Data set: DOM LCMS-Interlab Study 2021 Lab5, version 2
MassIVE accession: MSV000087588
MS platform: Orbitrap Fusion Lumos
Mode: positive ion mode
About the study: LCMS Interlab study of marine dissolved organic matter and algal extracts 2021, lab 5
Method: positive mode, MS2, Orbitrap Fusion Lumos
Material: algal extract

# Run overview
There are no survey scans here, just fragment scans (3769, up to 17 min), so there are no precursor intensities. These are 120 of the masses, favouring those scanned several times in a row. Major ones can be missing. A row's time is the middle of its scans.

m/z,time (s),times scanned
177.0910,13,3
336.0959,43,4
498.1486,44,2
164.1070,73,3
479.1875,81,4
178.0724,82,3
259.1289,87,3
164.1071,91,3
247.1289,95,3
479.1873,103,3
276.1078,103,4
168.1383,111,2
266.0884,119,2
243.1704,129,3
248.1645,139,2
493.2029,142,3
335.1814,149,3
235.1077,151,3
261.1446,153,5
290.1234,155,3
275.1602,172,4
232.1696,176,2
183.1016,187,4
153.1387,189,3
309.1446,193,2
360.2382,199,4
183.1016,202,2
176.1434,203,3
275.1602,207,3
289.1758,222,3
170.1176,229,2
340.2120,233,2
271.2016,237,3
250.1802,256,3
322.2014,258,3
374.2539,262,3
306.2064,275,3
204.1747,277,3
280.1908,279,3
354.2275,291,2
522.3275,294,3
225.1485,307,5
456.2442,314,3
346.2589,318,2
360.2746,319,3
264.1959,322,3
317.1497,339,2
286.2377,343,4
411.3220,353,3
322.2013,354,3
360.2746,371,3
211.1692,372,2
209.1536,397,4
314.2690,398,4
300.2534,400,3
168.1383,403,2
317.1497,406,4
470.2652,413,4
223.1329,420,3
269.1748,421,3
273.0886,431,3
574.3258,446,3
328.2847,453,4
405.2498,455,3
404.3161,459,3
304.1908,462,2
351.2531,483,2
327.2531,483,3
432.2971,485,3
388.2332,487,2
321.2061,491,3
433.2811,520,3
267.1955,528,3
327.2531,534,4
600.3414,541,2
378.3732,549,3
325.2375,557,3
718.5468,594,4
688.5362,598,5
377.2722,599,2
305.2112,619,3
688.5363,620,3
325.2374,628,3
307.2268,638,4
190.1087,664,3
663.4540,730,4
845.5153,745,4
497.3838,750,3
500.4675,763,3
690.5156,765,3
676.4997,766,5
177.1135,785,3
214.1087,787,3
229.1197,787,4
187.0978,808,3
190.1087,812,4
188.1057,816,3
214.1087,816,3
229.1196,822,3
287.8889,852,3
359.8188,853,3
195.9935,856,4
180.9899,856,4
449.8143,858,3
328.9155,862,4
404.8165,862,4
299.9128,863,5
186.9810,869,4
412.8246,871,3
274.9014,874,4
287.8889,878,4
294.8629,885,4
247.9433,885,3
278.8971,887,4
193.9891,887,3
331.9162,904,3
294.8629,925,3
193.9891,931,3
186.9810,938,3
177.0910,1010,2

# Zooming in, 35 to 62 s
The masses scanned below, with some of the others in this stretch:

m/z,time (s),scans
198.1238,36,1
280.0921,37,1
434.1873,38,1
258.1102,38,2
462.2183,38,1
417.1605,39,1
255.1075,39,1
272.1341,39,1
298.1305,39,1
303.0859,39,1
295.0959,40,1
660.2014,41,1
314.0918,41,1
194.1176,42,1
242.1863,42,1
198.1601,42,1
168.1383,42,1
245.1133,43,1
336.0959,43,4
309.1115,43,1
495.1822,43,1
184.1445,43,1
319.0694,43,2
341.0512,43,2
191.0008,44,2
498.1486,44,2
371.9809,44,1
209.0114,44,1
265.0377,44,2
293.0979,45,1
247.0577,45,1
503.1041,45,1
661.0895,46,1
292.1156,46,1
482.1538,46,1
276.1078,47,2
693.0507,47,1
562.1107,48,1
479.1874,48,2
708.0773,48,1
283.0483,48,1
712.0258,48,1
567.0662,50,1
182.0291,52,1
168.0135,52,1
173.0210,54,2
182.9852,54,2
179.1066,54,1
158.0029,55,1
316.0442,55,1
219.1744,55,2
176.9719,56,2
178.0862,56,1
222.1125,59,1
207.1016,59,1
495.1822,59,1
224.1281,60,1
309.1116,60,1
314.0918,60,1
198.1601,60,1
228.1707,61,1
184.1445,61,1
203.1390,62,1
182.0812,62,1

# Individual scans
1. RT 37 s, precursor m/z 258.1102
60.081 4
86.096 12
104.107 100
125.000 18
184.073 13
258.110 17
Level 2: Glycero-3-phosphocholine | C8H20NO6P | [M+H]+ | C[N+](C)(C)CCOP(=O)([O-])OCC(O)CO. (Glycerophospholipids).
Peaks:
  m/z 258.110 C8H21NO6P+ (precursor)
  m/z 184.073 C5H15NO4P+ loss of C3H6O2
  m/z 125.000 C2H6O4P+
  m/z 104.107 C5H14NO+
  m/z 86.096 C5H12N+
  m/z 60.081 C3H10N+

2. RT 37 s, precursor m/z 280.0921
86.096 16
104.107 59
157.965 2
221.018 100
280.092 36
Comes out with scan 1, and the two masses fit one molecule, C8H20NO6P, as [M+H]+ there and [M+Na]+ here. C8H20NO6P, seen as [M+Na]+; assigned to Glycero-3-phosphocholine, C[N+](C)(C)CCOP(=O)([O-])OCC(O)CO. (p = 0.98). Likely class: Glycerophospholipids.
Possible structures for C8H20NO6P [M+Na]+ (probability):
  Glycero-3-phosphocholine, C[N+](C)(C)CCOP(=O)([O-])OCC(O)CO, p=0.98
  other, p=0.02
Peaks:
  m/z 280.092 C8H20NNaO6P+ (precursor)
  m/z 221.018 C5H11NaO6P+ from *CCOP(=O)([O-])OCC(O)CO
  m/z 104.107 C5H14NO+ choline
  m/z 86.096 C5H12N+

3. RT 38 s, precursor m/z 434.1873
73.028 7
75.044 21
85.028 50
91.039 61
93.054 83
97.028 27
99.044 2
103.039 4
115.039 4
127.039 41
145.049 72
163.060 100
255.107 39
Likely formula C15H28O13 ([M+NH4]+, ion C15H32NO13+). (p = 0.99). Likely class: Glycerolipids.
Possible structures for C15H28O13 [M+NH4]+ (probability):
  OCC(O)COC1OC(COC2OC(CO)C(O)C(O)C2O)C(O)C(O)C1O, p=0.09
  OCC1OC(OCC(O)COC2OC(CO)C(O)C(O)C2O)C(O)C(O)C1O, p=0.05
  2-(D-glucopyranosyloxy)-3-hydroxypropyl D-galactopyranoside, OCC(COC1OC(CO)C(O)C(O)C1O)OC1OC(CO)C(O)C(O)C1O, p=0.04
  other, p=0.82
Peaks:
  m/z 255.107 C9H19O8+
  m/z 163.060 C6H11O5+
  m/z 145.049 C6H9O4+
  m/z 127.039 C6H7O3+
  m/z 103.039 C4H7O3+
  m/z 97.028 C5H5O2+
  m/z 93.054 C3H9O3+
  m/z 91.039 C3H7O3+
  m/z 85.028 C4H5O2+
  m/z 75.044 C3H7O2+
  m/z 73.028 C3H5O2+

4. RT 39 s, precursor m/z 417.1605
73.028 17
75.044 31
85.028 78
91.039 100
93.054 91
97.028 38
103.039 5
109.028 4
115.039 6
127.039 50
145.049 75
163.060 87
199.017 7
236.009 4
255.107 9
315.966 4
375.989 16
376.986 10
Comes out with scan 3, and together they fit one molecule, C15H28O13, as [M+NH4]+ there and [M+H]+ here. So this ion is probably C15H29O13+.
Peaks:
  m/z 255.107 C9H19O8+
  m/z 163.060 C6H11O5+
  m/z 145.049 C6H9O4+
  m/z 127.039 C6H7O3+
  m/z 115.039 C5H7O3+
  m/z 103.039 C4H7O3+
  m/z 97.028 C5H5O2+
  m/z 93.054 C3H9O3+
  m/z 91.039 C3H7O3+
  m/z 85.028 C4H5O2+
  m/z 75.044 C3H7O2+
  m/z 73.028 C3H5O2+

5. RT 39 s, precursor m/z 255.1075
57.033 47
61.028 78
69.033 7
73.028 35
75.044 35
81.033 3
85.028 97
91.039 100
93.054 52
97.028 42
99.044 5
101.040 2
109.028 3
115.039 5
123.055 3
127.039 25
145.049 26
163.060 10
Ion formula C9H19O8+; adduct and structure open. (p = 1.00). Likely class: Glycerolipids.
Peaks:
  m/z 163.060 C6H11O5+ loss of C3H8O3
  m/z 145.049 C6H9O4+
  m/z 127.039 C6H7O3+
  m/z 115.039 C5H7O3+
  m/z 99.044 C5H7O2+
  m/z 97.028 C5H5O2+
  m/z 93.054 C3H9O3+
  m/z 91.039 C3H7O3+
  m/z 85.028 C4H5O2+
  m/z 75.044 C3H7O2+
  m/z 73.028 C3H5O2+
  m/z 69.033 C4H5O+
  m/z 61.028 C2H5O2+
  m/z 57.033 C3H5O+

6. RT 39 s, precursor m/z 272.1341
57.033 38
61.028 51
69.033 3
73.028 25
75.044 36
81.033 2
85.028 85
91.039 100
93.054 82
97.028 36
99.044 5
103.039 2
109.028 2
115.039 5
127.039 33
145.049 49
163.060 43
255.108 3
[M+NH4]+ of C9H18O8; a weak lead is 2-(alpha-galactosyl)glycerol, OCC(CO)OC1OC(CO)C(O)C(O)C1O or something close to it. (p = 0.62). Likely class: Glycerolipids.
Peaks:
  m/z 163.060 C6H11O5+
  m/z 145.049 C6H9O4+
  m/z 127.039 C6H7O3+
  m/z 115.039 C5H7O3+
  m/z 99.044 C5H7O2+
  m/z 97.028 C5H5O2+
  m/z 93.054 C3H9O3+
  m/z 91.039 C3H7O3+
  m/z 85.028 C4H5O2+
  m/z 75.044 C3H7O2+
  m/z 73.028 C3H5O2+
  m/z 61.028 C2H5O2+
  m/z 57.033 C3H5O+

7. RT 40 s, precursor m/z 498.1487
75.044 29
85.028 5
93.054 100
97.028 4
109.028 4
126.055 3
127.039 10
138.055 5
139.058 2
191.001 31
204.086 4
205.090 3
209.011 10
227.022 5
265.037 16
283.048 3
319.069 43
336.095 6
Likely formula C15H28O15S ([M+NH4]+, ion C15H32NO15S+). (p = 0.92). Likely class: Glycerolipids.
Peaks:
  m/z 336.095 C9H22NO10S+
  m/z 319.069 C9H19O10S+
  m/z 265.037 C9H13O7S+
  m/z 227.022 C6H11O7S+
  m/z 209.011 C6H9O6S+
  m/z 191.001 C6H7O5S+
  m/z 127.039 C6H7O3+
  m/z 93.054 C3H9O3+
  m/z 85.028 C4H5O2+
  m/z 75.044 C3H7O2+

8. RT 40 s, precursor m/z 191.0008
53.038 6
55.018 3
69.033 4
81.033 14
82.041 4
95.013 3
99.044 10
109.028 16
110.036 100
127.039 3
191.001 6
Ion formula C6H7O5S+; adduct and structure open. (p = 0.98).
Peaks:
  m/z 191.001 C6H7O5S+ (precursor)
  m/z 110.036 C6H6O2+•
  m/z 109.028 C6H5O2+ loss of H2O3S
  m/z 99.044 C5H7O2+ loss of CO3S
  m/z 81.033 C5H5O+
  m/z 53.038 C4H5+

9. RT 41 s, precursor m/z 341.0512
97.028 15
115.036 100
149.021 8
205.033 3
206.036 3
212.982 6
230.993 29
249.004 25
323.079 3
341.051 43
[M+Na]+ of C9H18O10S; a weak lead is O=S(=O)(O)CC1OC(OCC(O)CO)C(O)C(O)C1O or something close to it. (p = 0.69). Likely class: Glycerolipids.
Peaks:
  m/z 341.051 C9H18NaO10S+ (precursor)
  m/z 249.004 C6H10NaO7S+ loss of C3H8O3
  m/z 115.036 C3H8NaO3+
  m/z 97.028 C5H5O2+

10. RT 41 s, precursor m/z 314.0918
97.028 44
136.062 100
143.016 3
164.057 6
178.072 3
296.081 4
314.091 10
Level 2: 5'-Deoxy-5'-(methylsulfinyl)adenosine | C11H15N5O4S | [M+H]+ | n1cnc2c(ncn2C2OC(CS(C)=O)C(O)C2O)c1N. (Nucleosides, nucleotides, and analogues / 5'-deoxyribonucleosides).
Peaks:
  m/z 314.091 C11H16N5O4S+ (precursor)
  m/z 178.072 C7H8N5O+
  m/z 164.057 C6H6N5O+
  m/z 143.016 C6H7O2S+
  m/z 136.062 C5H6N5+ protonated adenine
  m/z 97.028 C5H5O2+

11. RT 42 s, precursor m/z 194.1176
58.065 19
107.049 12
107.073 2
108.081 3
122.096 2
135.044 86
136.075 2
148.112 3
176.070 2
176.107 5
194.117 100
Likely formula C11H16NO2 ([M]+, ion C11H16NO2+). (p = 0.86).
Possible structures for C11H16NO2 [M]+ (probability):
  (4-carboxyphenyl)methyl-trimethylazanium, C[N+](C)(C)Cc1ccc(C(=O)O)cc1, p=0.57
  (3-carboxyphenyl)methyl-trimethylazanium, C[N+](C)(C)Cc1cccc(C(=O)O)c1, p=0.06
  other, p=0.37
Peaks:
  m/z 194.117 C11H16NO2+ (precursor)
  m/z 176.107 C11H14NO+ loss of H2O
  m/z 135.044 C8H7O2+ loss of C3H9N
  m/z 107.049 C7H7O+ loss of C4H9NO
  m/z 58.065 C3H8N+

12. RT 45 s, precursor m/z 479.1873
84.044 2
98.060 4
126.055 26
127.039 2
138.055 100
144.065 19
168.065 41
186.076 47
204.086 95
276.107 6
[M+H-H2O]+ of C19H32N2O13; probably (NAG)(NAM)-None, CC(=O)NC1C(OC2C(CO)OC(O)C(NC(C)=O)C2OC(C)C(=O)O)OC(CO)C(O)C1O or a near isomer. (p = 0.82). Likely class: Organooxygen compounds.
Possible structures (probability):
  (NAG)(NAM)-None, CC(=O)NC1C(OC2C(CO)OC(O)C(NC(C)=O)C2OC(C)C(=O)O)OC(CO)C(O)C1O as [M+H-H2O]+, p=0.48
  (NAG)(anNAM)-None, CC(=O)NC1C(OC2C3COC(O3)C(NC(C)=O)C2OC(C)C(=O)O)OC(CO)C(O)C1O as [M+H]+, p=0.07
  beta-MurNAc-(1->4)-GlcpNAc, CC(=O)NC1C(O)OC(CO)C(OC2OC(CO)C(O)C(OC(C)C(=O)O)C2NC(C)=O)C1O as [M+H-H2O]+, p=0.07
  CC(=O)NC1C(OC(=O)C(C)OC2C(O)C(CO)OC(O)C2NC(C)=O)OC(CO)C(O)C1O as [M+H-H2O]+, p=0.03
  other, p=0.35
Peaks:
  m/z 276.107 C11H18NO7+
  m/z 204.086 C8H14NO5+
  m/z 186.076 C8H12NO4+
  m/z 168.065 C8H10NO3+
  m/z 144.065 C6H10NO3+
  m/z 138.055 C7H8NO2+
  m/z 126.055 C6H8NO2+

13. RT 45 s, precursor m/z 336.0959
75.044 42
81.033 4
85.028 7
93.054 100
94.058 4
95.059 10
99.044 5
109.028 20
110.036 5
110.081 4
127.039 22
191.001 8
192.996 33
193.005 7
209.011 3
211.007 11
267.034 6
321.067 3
Appears at about the same time as scan 9, and together they fit one molecule, C9H18O10S, as [M+Na]+ there and [M+NH4]+ here. [M+NH4]+ of C9H18O10S; a weak lead is O=S(=O)(O)CC1OC(OCC(O)CO)C(O)C(O)C1O or something close to it. (p = 0.62). Likely class: Glycerolipids. A better scan would help confirm this.
Peaks:
  m/z 191.001 C6H7O5S+
  m/z 127.039 C6H7O3+
  m/z 109.028 C6H5O2+
  m/z 99.044 C5H7O2+
  m/z 93.054 C3H9O3+
  m/z 85.028 C4H5O2+
  m/z 81.033 C5H5O+
  m/z 75.044 C3H7O2+

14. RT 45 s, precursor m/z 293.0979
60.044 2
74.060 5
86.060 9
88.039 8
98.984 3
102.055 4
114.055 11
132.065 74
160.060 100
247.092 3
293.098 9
Putatively EDTA (C10H16N2O8, [M+H]+): O=C(O)CN(CCN(CC(=O)O)CC(=O)O)CC(=O)O. Belongs to Carboxylic acids and derivatives.
Peaks:
  m/z 293.098 C10H17N2O8+ (precursor)
  m/z 247.092 C9H15N2O6+ loss of CH2O2
  m/z 160.060 C6H10NO4+ from *CCN(CC(=O)O)CC(=O)O
  m/z 132.065 C5H10NO3+
  m/z 114.055 C5H8NO2+
  m/z 102.055 C4H8NO2+
  m/z 88.039 C3H6NO2+
  m/z 86.060 C4H8NO+
  m/z 74.060 C3H8NO+
  m/z 60.044 C2H6NO+

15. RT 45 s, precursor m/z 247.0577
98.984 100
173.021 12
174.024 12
[M+H]+ of C6H15O8P, probably glycero-3-phospho-(1'-glycerol), O=P(O)(OCC(O)CO)OCC(O)CO. (p = 0.71).
Possible structures for C6H15O8P [M+H]+ (probability):
  glycero-3-phospho-(1'-glycerol), O=P(O)(OCC(O)CO)OCC(O)CO, p=0.71
  O=P(O)(OCC(O)CO)OC(CO)CO, p=0.04
  other, p=0.25
Peaks:
  m/z 173.021 C3H10O6P+ loss of C3H6O2
  m/z 98.984 H4O4P+

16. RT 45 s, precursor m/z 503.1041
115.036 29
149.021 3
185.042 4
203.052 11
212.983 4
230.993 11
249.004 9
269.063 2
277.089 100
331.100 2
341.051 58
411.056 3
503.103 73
Appears at about the same time as scan 7, and the two masses fit one molecule, C15H28O15S, as [M+NH4]+ there and [M+Na]+ here. So this ion is probably C15H28NaO15S+.
Peaks:
  m/z 503.103 C15H28NaO15S+ (precursor)
  m/z 341.051 C9H18NaO10S+
  m/z 277.089 C9H18NaO8+
  m/z 249.004 C6H10NaO7S+
  m/z 230.993 C6H8NaO6S+
  m/z 115.036 C3H8NaO3+

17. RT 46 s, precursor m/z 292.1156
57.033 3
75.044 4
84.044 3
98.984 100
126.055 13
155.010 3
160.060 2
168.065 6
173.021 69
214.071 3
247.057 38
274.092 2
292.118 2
Best ion formula, uncertain: C13H19NNaO5+. This ion alone may not settle the call. (p = 0.61).
Peaks:
  m/z 292.118 C13H19NNaO5+ (precursor)
  m/z 247.057 C11H12NaO5+ loss of C2H7N
  m/z 173.021 C8H6NaO3+
  m/z 168.065 C8H10NO3+
  m/z 126.055 C6H8NO2+
  m/z 75.044 C3H7O2+

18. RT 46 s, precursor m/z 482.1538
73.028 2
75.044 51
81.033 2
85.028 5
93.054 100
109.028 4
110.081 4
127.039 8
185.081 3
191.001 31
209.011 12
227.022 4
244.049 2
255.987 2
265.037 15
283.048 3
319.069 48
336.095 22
Neutral losses: C6H10O4 to 336.095. By mass alone: 127.039 C6H7O3+, 93.054 C3H9O3+, 85.028 C4H5O2+, 75.044 C3H7O2+. Formula candidates: C15H32NO14S+ 0.12.

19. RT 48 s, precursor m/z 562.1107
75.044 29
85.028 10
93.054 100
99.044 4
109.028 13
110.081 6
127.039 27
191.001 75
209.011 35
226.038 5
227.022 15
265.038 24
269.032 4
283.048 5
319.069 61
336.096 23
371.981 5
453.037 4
By mass alone: 127.039 C6H7O3+, 109.028 C6H5O2+, 93.054 C3H9O3+, 85.028 C4H5O2+, 75.044 C3H7O2+.

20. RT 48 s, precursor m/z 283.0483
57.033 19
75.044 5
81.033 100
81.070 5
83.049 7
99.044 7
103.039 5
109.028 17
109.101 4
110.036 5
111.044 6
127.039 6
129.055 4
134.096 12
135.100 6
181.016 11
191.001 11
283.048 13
By mass alone: 134.096 C9H12N+, 127.039 C6H7O3+, 111.044 C6H7O2+, 109.028 C6H5O2+, 99.044 C5H7O2+, 83.049 C5H7O+, 81.033 C5H5O+, 75.044 C3H7O2+, 57.033 C3H5O+. Formula candidates: C9H15O8S+ 0.25.

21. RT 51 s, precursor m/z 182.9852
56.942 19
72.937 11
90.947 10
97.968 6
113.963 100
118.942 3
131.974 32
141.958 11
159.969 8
Likely inorganic or metal-containing ion. (p = 0.80)

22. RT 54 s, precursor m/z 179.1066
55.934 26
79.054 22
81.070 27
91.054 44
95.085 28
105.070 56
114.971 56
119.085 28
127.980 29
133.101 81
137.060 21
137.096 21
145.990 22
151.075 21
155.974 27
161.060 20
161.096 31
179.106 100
Ion formula C11H15O2+; adduct and structure open. (p = 1.00).
Peaks:
  m/z 179.106 C11H15O2+ (precursor)
  m/z 161.096 C11H13O+ loss of H2O
  m/z 151.075 C9H11O2+ loss of C2H4
  m/z 137.096 C9H13O+ loss of C2H2O
  m/z 137.060 C8H9O2+ loss of C3H6
  m/z 133.101 C10H13+ loss of CH2O2
  m/z 119.085 C9H11+ loss of C2H4O2
  m/z 105.070 C8H9+ loss of C3H6O2
  m/z 95.085 C7H11+ loss of C4H4O2
  m/z 91.054 C7H7+ loss of C4H8O2
  m/z 81.070 C6H9+ loss of C5H6O2
  m/z 79.054 C6H7+

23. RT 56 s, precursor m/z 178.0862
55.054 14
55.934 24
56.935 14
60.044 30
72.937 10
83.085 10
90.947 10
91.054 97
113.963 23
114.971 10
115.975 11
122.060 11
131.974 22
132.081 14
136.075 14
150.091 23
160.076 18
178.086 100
Ion formula C10H12NO2+; adduct and structure open. (p = 0.99).
Peaks:
  m/z 178.086 C10H12NO2+ (precursor)
  m/z 160.076 C10H10NO+ loss of H2O
  m/z 150.091 C9H12NO+ loss of CO
  m/z 136.075 C8H10NO+ loss of C2H2O
  m/z 132.081 C9H10N+ loss of CH2O2
  m/z 122.060 C7H8NO+ loss of C3H4O
  m/z 91.054 C7H7+ loss of C3H5NO2
  m/z 60.044 C2H6NO+
  m/z 55.054 C4H7+

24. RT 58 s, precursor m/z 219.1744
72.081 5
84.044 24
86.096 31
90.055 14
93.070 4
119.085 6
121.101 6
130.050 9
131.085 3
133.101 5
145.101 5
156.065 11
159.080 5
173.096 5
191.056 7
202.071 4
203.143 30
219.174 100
By mass alone: 145.101 C11H13+, 133.101 C10H13+, 131.085 C10H11+, 121.101 C9H13+, 119.085 C9H11+, 93.070 C7H9+.

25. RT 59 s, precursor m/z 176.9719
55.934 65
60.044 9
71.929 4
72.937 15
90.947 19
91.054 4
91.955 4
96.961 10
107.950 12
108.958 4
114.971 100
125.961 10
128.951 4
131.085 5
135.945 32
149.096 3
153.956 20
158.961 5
Likely inorganic or metal-containing ion. (p = 0.80)

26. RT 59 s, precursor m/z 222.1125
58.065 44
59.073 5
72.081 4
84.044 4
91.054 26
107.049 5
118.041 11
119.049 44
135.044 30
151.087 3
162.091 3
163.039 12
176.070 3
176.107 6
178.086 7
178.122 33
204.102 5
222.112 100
Ion formula C12H16NO3+; adduct and structure open. (p = 1.00).
Peaks:
  m/z 222.112 C12H16NO3+ (precursor)
  m/z 204.102 C12H14NO2+ loss of H2O
  m/z 178.122 C11H16NO+ loss of CO2
  m/z 178.086 C10H12NO2+ loss of C2H4O
  m/z 176.107 C11H14NO+ loss of CH2O2
  m/z 176.070 C10H10NO2+ loss of C2H6O
  m/z 163.039 C9H7O3+ loss of C3H9N
  m/z 162.091 C10H12NO+ loss of C2H4O2
  m/z 135.044 C8H7O2+ loss of C4H9NO
  m/z 119.049 C8H7O+
  m/z 118.041 C8H6O+•
  m/z 107.049 C7H7O+
  m/z 91.054 C7H7+
  m/z 84.044 C4H6NO+
  m/z 72.081 C4H10N+
  m/z 58.065 C3H8N+

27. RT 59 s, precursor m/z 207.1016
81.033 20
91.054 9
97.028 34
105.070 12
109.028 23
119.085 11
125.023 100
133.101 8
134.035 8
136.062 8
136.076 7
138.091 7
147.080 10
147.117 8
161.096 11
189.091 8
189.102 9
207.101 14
Ion formula C12H15O3+; adduct and structure open. (p = 0.99).
Peaks:
  m/z 207.101 C12H15O3+ (precursor)
  m/z 189.091 C12H13O2+ loss of H2O
  m/z 161.096 C11H13O+ loss of CH2O2
  m/z 147.080 C10H11O+ loss of C2H4O2
  m/z 133.101 C10H13+ loss of C2H2O3
  m/z 125.023 C6H5O3+ loss of C6H10
  m/z 119.085 C9H11+ loss of C3H4O3
  m/z 109.028 C6H5O2+ loss of C6H10O
  m/z 105.070 C8H9+
  m/z 97.028 C5H5O2+
  m/z 91.054 C7H7+
  m/z 81.033 C5H5O+

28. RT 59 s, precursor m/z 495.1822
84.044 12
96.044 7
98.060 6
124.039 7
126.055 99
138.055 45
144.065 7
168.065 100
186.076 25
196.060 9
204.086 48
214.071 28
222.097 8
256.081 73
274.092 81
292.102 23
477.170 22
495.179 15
Ion formula C19H31N2O13+; adduct and structure open. (p = 0.99). Likely class: Organooxygen compounds.
Peaks:
  m/z 495.179 C19H31N2O13+ (precursor)
  m/z 477.170 C19H29N2O12+ loss of H2O
  m/z 292.102 C11H18NO8+
  m/z 274.092 C11H16NO7+
  m/z 256.081 C11H14NO6+
  m/z 222.097 C8H16NO6+
  m/z 214.071 C9H12NO5+
  m/z 204.086 C8H14NO5+
  m/z 196.060 C9H10NO4+
  m/z 186.076 C8H12NO4+
  m/z 168.065 C8H10NO3+
  m/z 144.065 C6H10NO3+
  m/z 138.055 C7H8NO2+
  m/z 126.055 C6H8NO2+
  m/z 124.039 C6H6NO2+
  m/z 98.060 C5H8NO+
  m/z 96.044 C5H6NO+
  m/z 84.044 C4H6NO+

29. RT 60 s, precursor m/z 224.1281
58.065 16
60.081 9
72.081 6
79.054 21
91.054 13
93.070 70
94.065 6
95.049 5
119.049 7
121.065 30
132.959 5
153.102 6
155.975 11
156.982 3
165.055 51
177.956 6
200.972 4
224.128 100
Ion formula C12H18NO3+; adduct and structure open. (p = 1.00).
Peaks:
  m/z 224.128 C12H18NO3+ (precursor)
  m/z 165.055 C9H9O3+ loss of C3H9N
  m/z 121.065 C8H9O+
  m/z 119.049 C8H7O+
  m/z 95.049 C6H7O+
  m/z 94.065 C6H8N+
  m/z 93.070 C7H9+
  m/z 91.054 C7H7+
  m/z 79.054 C6H7+
  m/z 72.081 C4H10N+
  m/z 60.081 C3H10N+
  m/z 58.065 C3H8N+

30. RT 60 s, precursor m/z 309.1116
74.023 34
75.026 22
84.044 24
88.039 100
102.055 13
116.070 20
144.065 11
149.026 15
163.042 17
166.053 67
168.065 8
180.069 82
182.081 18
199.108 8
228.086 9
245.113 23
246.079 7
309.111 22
Ion formula C11H21N2O6S+; adduct and structure open. (p = 0.99). Likely class: Carboxylic acids and derivatives.
Peaks:
  m/z 309.111 C11H21N2O6S+ (precursor)
  m/z 246.079 C10H16NO4S+ loss of CH5NO2
  m/z 245.113 C10H17N2O5+ loss of CH4OS
  m/z 228.086 C10H14NO5+
  m/z 199.108 C9H15N2O3+
  m/z 182.081 C9H12NO3+
  m/z 180.069 C6H14NO3S+
  m/z 168.065 C8H10NO3+
  m/z 166.053 C5H12NO3S+
  m/z 163.042 C6H11O3S+
  m/z 149.026 C5H9O3S+
  m/z 144.065 C6H10NO3+
  m/z 116.070 C5H10NO2+
  m/z 102.055 C4H8NO2+
  m/z 88.039 C3H6NO2+
  m/z 84.044 C4H6NO+
  m/z 75.026 C3H7S+
  m/z 74.023 C2H4NO2+

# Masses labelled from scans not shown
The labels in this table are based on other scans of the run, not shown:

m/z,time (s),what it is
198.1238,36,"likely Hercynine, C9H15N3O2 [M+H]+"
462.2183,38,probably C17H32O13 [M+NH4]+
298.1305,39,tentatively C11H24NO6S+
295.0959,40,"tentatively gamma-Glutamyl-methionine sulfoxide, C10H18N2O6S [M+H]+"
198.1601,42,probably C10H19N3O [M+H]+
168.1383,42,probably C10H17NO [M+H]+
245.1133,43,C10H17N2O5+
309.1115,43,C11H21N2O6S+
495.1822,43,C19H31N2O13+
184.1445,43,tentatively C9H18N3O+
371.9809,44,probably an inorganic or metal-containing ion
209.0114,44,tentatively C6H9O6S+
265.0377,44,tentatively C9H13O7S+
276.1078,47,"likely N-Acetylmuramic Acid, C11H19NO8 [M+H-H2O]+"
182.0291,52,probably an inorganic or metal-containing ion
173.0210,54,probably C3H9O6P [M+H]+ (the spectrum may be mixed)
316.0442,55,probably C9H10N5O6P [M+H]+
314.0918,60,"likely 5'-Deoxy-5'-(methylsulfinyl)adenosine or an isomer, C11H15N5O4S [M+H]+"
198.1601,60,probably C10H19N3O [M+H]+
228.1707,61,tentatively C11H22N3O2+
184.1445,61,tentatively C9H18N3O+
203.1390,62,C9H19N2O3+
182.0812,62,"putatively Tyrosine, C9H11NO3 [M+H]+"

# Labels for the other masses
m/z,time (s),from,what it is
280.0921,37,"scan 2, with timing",probably [M+Na]+ of the molecule that gives 258.1102 (putatively Glycero-3-phosphocholine)
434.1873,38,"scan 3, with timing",probably [M+NH4]+ of the molecule that gives 417.1605 (C15H28O13)
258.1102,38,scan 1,"putatively Glycero-3-phosphocholine, C8H20NO6P [M+H]+"
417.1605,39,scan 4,probably C15H28O13 [M+H]+
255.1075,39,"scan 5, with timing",probably [M+H]+ of the molecule that gives 272.1341 (tentatively 2-(alpha-galactosyl)glycerol or an isomer)
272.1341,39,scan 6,"tentatively 2-(alpha-galactosyl)glycerol or an isomer, C9H18O8 [M+NH4]+"
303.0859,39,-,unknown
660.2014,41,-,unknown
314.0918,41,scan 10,"putatively 5'-Deoxy-5'-(methylsulfinyl)adenosine, C11H15N5O4S [M+H]+"
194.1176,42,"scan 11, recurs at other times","probably C11H16NO2 [M]+ (perhaps background, or a peak's tail)"
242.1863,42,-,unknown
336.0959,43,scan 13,"tentatively O=S(=O)(O)CC1OC(OCC(O)CO)C(O)C(O)C1O or an isomer, C9H18O10S [M+NH4]+"
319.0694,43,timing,probably [M+H]+ of the molecule that gives 336.0959 (tentatively O=S(=O)(O)CC1OC(OCC(O)CO)C(O)C(O)C1O or an isomer)
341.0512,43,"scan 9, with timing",probably [M+Na]+ of the molecule that gives 336.0959 (tentatively O=S(=O)(O)CC1OC(OCC(O)CO)C(O)C(O)C1O or an isomer)
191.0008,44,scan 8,C6H7O5S+
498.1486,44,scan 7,probably C15H28O15S [M+NH4]+
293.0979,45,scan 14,"putatively EDTA, C10H16N2O8 [M+H]+, usually a lab contaminant"
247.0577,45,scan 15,"likely glycero-3-phospho-(1'-glycerol), C6H15O8P [M+H]+"
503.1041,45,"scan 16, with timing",probably [M+Na]+ of the molecule that gives 498.1486 (C15H28O15S)
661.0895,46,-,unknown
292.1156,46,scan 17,tentatively C13H19NNaO5+
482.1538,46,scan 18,unknown
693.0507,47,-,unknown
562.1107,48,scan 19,unknown
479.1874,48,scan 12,"likely (NAG)(NAM)-None or an isomer, C19H32N2O13 [M+H-H2O]+"
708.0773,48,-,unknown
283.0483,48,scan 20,unknown
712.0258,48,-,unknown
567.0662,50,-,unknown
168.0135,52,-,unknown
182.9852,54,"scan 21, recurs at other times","probably an inorganic or metal-containing ion (perhaps background, or a peak's tail)"
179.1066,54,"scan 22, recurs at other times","C11H15O2+ (perhaps background, or a peak's tail)"
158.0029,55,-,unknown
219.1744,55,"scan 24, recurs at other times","unknown (perhaps background, or a peak's tail)"
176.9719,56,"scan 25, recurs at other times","probably an inorganic or metal-containing ion (perhaps background, or a peak's tail)"
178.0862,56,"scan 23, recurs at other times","C10H12NO2+ (perhaps background, or a peak's tail)"
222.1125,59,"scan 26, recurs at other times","C12H16NO3+ (perhaps background, or a peak's tail)"
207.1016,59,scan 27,C12H15O3+
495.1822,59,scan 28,C19H31N2O13+
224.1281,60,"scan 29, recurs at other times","C12H18NO3+ (perhaps background, or a peak's tail)"
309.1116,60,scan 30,C11H21N2O6S+

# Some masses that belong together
- At 38 s, 2 masses probably come from one molecule, putatively Glycero-3-phosphocholine (C8H20NO6P): 258.1102 [M+H]+ and 280.0921 [M+Na]+.
- At 39 s, 2 masses probably come from one molecule, C15H28O13: 417.1605 [M+H]+ and 434.1873 [M+NH4]+.
- At 39 s, 2 masses probably come from one molecule, tentatively 2-(alpha-galactosyl)glycerol or an isomer (C9H18O8): 272.1341 [M+NH4]+ and 255.1075 [M+H]+.
- At 43 s, 3 masses probably come from one molecule, tentatively O=S(=O)(O)CC1OC(OCC(O)CO)C(O)C(O)C1O or an isomer (C9H18O10S): 336.0959 [M+NH4]+, 319.0694 [M+H]+ and 341.0512 [M+Na]+.
- At 44 s, 2 masses probably come from one molecule, C15H28O15S: 498.1486 [M+NH4]+ and 503.1041 [M+Na]+.